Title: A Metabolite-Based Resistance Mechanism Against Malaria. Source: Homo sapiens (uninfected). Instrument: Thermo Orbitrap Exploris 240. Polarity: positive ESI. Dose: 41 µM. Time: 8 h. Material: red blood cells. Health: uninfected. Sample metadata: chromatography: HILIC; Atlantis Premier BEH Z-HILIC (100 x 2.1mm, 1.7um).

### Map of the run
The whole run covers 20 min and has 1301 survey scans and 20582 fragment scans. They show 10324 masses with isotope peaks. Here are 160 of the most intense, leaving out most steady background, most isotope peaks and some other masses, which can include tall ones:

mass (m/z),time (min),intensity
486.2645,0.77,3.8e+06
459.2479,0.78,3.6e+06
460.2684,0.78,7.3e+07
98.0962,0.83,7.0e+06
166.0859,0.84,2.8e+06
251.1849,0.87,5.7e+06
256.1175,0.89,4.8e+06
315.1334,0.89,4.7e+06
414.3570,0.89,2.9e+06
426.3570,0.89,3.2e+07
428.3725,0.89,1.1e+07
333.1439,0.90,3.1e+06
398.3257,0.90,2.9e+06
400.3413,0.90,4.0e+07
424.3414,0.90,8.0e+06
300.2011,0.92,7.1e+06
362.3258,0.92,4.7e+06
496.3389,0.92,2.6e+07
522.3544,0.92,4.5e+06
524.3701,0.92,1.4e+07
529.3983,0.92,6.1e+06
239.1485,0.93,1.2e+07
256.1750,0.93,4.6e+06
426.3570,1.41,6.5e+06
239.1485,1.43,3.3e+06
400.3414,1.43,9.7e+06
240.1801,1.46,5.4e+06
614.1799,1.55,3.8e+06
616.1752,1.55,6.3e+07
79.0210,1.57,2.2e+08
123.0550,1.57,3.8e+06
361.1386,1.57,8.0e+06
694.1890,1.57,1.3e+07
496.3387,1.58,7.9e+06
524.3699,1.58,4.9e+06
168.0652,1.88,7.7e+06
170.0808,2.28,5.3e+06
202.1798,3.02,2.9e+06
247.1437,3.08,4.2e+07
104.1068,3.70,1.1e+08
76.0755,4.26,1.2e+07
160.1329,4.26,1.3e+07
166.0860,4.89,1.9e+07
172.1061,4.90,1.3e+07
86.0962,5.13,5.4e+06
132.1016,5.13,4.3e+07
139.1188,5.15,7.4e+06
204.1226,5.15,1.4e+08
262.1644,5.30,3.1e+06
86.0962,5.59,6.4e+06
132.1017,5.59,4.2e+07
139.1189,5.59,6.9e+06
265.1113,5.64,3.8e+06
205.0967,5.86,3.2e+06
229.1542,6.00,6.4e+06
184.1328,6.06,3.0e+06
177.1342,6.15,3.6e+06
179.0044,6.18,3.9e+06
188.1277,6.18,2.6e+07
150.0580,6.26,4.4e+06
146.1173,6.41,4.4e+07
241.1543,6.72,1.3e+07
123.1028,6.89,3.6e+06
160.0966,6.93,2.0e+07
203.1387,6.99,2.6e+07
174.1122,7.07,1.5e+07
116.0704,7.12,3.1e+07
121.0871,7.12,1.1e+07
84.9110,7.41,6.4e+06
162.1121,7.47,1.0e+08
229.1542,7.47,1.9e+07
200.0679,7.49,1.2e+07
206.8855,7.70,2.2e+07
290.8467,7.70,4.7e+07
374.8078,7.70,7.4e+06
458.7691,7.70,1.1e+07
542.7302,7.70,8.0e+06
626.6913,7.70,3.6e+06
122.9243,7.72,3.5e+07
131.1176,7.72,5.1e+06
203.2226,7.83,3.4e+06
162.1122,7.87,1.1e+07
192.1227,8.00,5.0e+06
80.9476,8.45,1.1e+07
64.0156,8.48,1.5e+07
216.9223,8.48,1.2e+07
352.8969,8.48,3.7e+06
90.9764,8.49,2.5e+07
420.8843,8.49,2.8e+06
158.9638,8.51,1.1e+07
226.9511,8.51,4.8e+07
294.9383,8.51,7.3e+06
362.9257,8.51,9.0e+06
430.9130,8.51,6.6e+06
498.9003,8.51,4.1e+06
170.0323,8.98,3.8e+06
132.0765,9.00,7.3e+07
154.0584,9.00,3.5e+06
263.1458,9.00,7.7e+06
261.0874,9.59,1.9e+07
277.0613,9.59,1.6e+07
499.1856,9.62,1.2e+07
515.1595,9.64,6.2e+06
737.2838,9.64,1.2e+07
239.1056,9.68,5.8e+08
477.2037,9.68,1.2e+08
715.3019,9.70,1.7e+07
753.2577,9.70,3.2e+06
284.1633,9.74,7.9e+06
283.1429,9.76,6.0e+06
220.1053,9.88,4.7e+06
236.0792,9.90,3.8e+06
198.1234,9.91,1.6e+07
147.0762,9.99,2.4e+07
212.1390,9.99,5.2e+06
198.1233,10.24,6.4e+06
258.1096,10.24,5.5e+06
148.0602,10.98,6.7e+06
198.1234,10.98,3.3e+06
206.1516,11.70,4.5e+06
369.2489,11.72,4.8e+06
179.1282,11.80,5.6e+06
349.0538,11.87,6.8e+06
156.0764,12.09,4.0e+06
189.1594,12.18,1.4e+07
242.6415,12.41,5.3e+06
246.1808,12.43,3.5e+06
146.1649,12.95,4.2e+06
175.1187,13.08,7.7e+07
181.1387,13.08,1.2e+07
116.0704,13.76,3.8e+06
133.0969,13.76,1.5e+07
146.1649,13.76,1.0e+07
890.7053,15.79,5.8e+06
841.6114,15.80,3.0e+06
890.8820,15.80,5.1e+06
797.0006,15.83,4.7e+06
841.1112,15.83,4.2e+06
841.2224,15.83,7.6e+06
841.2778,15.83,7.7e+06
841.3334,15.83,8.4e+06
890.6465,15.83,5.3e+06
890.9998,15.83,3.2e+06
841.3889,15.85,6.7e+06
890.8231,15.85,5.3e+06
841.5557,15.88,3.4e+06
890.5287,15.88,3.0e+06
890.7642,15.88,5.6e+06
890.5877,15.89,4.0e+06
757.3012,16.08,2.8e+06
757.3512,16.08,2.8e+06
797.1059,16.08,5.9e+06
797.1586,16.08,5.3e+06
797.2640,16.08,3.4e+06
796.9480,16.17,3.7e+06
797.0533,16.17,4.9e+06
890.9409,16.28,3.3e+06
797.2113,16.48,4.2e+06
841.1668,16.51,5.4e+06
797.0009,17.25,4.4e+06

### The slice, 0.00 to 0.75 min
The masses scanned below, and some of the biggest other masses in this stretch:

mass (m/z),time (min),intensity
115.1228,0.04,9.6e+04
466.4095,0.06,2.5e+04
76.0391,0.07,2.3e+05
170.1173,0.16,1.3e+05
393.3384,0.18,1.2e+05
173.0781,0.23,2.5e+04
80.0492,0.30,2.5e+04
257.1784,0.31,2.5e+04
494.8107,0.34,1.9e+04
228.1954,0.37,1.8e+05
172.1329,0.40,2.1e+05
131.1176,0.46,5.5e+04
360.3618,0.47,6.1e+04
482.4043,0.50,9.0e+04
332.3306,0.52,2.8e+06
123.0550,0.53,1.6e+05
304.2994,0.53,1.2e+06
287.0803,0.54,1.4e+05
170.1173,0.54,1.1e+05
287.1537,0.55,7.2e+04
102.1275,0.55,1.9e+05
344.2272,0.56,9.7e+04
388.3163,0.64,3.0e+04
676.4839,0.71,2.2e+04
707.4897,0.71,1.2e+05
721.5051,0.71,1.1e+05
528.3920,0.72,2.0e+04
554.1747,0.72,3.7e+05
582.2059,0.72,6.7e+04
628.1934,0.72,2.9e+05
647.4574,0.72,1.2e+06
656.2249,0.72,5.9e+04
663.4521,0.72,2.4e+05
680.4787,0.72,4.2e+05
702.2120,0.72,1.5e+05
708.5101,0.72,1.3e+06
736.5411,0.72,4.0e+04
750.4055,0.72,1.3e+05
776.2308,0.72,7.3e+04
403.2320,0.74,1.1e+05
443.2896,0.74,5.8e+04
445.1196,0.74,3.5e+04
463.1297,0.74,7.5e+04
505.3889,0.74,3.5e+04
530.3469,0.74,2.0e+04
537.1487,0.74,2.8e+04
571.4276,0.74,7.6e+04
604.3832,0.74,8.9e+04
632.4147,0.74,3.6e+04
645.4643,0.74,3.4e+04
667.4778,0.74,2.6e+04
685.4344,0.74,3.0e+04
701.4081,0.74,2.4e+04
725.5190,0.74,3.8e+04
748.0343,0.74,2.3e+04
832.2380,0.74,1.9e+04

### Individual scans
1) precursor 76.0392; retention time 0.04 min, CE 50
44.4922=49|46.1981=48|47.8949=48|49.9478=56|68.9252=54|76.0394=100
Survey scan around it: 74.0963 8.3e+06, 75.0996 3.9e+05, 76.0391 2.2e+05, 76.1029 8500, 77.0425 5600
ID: The ion is C2H6NO2+. A better scan would help confirm this. Much of the strong signal is not assigned to this ion.

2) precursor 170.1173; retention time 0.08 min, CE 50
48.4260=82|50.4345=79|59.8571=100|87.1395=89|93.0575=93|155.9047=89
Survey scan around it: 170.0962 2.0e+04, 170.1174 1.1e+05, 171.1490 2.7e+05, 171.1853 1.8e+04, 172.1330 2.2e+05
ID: The ion is C9H16NO2+. A better scan would help confirm this. Much of the strong signal is not assigned to this ion.

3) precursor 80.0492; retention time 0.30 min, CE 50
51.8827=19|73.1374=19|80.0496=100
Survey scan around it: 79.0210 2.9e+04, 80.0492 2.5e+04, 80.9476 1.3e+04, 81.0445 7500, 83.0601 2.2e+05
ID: Best ion formula, uncertain: C5H6N+. This ion alone may not settle the call.

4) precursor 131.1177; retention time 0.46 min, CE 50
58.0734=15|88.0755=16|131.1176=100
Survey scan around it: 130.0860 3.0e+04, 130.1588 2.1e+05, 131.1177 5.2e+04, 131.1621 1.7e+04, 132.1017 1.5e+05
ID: The ion is C6H15N2O+.

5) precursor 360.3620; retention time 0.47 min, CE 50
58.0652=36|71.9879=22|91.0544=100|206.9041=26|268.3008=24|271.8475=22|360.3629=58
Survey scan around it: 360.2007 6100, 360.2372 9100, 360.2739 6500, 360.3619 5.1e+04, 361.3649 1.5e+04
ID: Assigned ions: 91.0544 C7H7+, 58.0652 C3H8N+. [M]+ of C25H46N: Cetalkonium, CCCCCCCCCCCCCCCC[N+](C)(C)Cc1ccccc1, or an isomer much like it. Likely class: Benzene and substituted derivatives.
Ranked candidates for C25H46N [M]+: Cetalkonium, CCCCCCCCCCCCCCCC[N+](C)(C)Cc1ccccc1, p=0.47; other, p=0.53

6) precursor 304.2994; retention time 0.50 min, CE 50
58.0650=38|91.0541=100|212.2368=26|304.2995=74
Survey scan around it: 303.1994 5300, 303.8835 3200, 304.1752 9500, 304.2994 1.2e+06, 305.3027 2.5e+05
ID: Peaks explained: 91.0541 C7H7+, 58.0650 C3H8N+. [M]+ of C21H38N: Benzododecinium, CCCCCCCCCCCC[N+](C)(C)Cc1ccccc1, or an isomer much like it.

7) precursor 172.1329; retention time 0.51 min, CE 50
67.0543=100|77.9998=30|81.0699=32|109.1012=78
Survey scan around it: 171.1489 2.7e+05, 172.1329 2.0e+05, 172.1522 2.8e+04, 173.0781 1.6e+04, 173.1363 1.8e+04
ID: Assigned product ions: 109.1012 C8H13+, 81.0699 C6H9+, 67.0543 C5H7+. The ion is C9H18NO2+.

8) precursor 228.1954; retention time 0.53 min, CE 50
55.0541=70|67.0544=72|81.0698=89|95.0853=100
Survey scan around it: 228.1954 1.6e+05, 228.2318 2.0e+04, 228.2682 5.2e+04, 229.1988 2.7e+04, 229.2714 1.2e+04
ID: Fragments: 95.0853 C7H11+, 81.0698 C6H9+. The ion is C13H26NO2+.

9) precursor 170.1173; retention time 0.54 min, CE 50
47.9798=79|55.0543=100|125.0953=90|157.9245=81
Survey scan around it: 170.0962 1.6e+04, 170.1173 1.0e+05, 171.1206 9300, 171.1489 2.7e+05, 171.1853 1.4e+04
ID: Fragments: 125.0953 C8H13O+, 55.0543 C4H7+. The ion is C9H16NO2+.

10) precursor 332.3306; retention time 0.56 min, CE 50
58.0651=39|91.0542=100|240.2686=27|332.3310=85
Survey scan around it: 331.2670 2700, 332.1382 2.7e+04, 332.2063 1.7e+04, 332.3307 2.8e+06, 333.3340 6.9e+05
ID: Peaks explained: 240.2686 C16H34N+, 91.0542 C7H7+, 58.0651 C3H8N+. The ion is C23H42N+.

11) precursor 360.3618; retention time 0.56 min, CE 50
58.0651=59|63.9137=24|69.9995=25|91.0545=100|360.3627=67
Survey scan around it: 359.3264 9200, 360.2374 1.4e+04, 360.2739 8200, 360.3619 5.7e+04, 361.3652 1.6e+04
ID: Assigned product ions: 91.0545 C7H7+, 58.0651 C3H8N+. The ion is C25H46N+.

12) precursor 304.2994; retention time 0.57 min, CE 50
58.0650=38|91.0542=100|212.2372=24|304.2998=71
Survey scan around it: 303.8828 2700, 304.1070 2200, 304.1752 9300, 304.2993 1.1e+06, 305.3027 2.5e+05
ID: Peaks explained: 212.2372 C14H30N+, 91.0542 C7H7+, 58.0650 C3H8N+. The ion is C21H38N+.

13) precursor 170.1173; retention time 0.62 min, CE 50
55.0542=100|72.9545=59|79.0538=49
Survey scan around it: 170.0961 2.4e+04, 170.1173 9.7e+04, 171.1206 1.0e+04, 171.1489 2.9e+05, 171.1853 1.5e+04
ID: Assigned product ions: 79.0538 C6H7+, 55.0542 C4H7+. The ion is C9H16NO2+.

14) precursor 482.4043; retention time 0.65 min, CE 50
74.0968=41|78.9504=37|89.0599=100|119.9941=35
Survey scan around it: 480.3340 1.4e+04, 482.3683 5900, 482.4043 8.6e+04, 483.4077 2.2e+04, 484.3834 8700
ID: The ion is C25H56NO7+. A better scan would help confirm this.

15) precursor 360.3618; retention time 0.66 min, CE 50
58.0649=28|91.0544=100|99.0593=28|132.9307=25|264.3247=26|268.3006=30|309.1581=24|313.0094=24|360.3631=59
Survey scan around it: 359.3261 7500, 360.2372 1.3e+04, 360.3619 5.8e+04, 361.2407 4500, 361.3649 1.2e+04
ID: The ion is C25H46N+. A better scan would help confirm this.

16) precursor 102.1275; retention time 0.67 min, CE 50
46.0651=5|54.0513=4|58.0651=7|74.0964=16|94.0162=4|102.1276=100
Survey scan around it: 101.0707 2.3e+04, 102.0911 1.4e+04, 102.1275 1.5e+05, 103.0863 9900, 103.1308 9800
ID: Precursor loses C2H4 to 74.0964, C4H8 to 46.0651. Fragments: 74.0964 C4H12N+, 58.0651 C3H8N+, 46.0651 C2H8N+. C6H16N+; most likely C6H15N as [M+H]+. No structure assigned. Likely class: Organonitrogen compounds.
Ranked candidates for C6H15N [M+H]+: Triethylamine, CCN(CC)CC, p=0.41; hexylamine, CCCCCCN, p=0.21; methanidyl(pentan-2-yl)azanium, [CH2-][NH2+]C(C)CCC, p=0.05; other, p=0.33

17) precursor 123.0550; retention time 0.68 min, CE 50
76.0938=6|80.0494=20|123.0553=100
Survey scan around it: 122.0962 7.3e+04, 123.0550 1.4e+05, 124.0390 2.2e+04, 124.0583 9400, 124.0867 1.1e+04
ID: Precursor loses HNCO to 80.0494. C6H7N2O+; most likely C6H6N2O as [M+H]+. No structure assigned. A better scan would help confirm this.
Ranked candidates for C6H6N2O [M+H]+: Nicotinamide, NC(=O)c1cccnc1, p=0.39; Isonicotinamide, NC(=O)c1ccncc1, p=0.06; other, p=0.55

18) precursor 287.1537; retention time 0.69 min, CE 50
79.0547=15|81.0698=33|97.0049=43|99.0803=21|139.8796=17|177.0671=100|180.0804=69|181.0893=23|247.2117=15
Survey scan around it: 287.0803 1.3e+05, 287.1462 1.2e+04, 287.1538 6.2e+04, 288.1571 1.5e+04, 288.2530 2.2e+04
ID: Small ions: 99.0803 C6H11O+, 81.0698 C6H9+. The spectrum may be mixed.

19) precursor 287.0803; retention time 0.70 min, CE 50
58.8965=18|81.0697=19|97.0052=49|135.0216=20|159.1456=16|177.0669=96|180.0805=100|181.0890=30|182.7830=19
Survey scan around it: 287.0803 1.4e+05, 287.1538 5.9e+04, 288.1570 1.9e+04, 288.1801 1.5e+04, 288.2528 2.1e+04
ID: Best ion formula, uncertain: C9H21O6P2+. A better scan would help confirm this.

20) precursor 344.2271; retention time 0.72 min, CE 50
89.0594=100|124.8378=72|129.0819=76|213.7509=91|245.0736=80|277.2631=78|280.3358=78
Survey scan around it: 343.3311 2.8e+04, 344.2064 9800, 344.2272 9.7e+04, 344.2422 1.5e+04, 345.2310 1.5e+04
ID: Tentatively heptaethylene glycol, OCCOCCOCCOCCOCCOCCOCCO (C14H30O8, [M+NH4]+). Much of the strong signal is not assigned to this ion.

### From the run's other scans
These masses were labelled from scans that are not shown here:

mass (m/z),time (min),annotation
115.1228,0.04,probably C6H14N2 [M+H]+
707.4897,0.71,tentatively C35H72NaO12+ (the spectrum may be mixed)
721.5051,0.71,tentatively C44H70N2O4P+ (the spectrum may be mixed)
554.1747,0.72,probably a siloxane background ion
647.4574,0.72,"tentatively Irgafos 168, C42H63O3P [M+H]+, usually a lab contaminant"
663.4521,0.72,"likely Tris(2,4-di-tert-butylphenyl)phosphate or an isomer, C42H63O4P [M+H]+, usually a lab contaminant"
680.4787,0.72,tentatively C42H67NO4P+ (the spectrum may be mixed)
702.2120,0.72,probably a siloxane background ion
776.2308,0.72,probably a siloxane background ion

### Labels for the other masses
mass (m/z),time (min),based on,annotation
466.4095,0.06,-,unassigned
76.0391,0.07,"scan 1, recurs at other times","probably C2H6NO2+ (the spectrum may be mixed) (perhaps background, or a peak's tail)"
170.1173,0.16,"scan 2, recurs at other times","probably C9H16NO2+ (the spectrum may be mixed) (perhaps background, or a peak's tail)"
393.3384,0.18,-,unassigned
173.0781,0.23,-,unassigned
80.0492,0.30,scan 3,tentatively C5H6N+
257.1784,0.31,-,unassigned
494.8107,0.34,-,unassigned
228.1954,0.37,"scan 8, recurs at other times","C13H26NO2+ (perhaps background, or a peak's tail)"
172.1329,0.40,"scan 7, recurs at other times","C9H18NO2+ (perhaps background, or a peak's tail)"
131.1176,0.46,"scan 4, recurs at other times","C6H15N2O+ (perhaps background, or a peak's tail)"
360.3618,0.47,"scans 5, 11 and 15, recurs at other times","Cetalkonium or an isomer, C25H46N [M]+, usually a lab contaminant (perhaps background, or a peak's tail)"
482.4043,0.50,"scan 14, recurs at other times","probably C25H56NO7+ (perhaps background, or a peak's tail)"
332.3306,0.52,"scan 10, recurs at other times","C23H42N+ (perhaps background, or a peak's tail)"
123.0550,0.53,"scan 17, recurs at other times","probably C6H6N2O [M+H]+ (perhaps background, or a peak's tail)"
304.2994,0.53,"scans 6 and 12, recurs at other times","Benzododecinium or an isomer, C21H38N [M]+, usually a lab contaminant (perhaps background, or a peak's tail)"
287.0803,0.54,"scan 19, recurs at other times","tentatively C9H21O6P2+ (perhaps background, or a peak's tail)"
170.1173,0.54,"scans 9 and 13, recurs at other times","C9H16NO2+ (perhaps background, or a peak's tail)"
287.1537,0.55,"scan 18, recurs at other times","unassigned (perhaps background, or a peak's tail)"
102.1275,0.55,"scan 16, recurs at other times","probably C6H15N [M+H]+ (perhaps background, or a peak's tail)"
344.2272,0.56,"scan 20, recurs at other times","tentatively heptaethylene glycol, C14H30O8 [M+NH4]+ (the spectrum may be mixed), usually a lab contaminant (perhaps background, or a peak's tail)"
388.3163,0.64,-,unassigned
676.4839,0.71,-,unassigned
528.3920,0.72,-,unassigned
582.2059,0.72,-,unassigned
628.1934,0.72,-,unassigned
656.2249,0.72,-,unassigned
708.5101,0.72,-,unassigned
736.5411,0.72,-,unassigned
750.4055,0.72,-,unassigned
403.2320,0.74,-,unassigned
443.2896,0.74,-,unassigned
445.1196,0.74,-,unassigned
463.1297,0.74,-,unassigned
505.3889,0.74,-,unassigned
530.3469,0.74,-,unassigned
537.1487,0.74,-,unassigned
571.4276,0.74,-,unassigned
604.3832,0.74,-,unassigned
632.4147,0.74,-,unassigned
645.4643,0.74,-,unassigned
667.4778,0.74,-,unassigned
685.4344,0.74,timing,"probably [M+Na]+ of the molecule that gives 663.4521 (likely Tris(2,4-di-tert-butylphenyl)phosphate or an isomer), usually a lab contaminant"
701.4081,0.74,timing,"probably [M+K]+ of the molecule that gives 663.4521 (likely Tris(2,4-di-tert-butylphenyl)phosphate or an isomer), usually a lab contaminant"
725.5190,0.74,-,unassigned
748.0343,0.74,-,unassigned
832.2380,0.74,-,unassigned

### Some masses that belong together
- At 0.72 min, 3 masses probably come from one molecule, likely Tris(2,4-di-tert-butylphenyl)phosphate or an isomer (C42H63O4P), usually a lab contaminant: 663.4521 [M+H]+, 685.4344 [M+Na]+ and 701.4081 [M+K]+.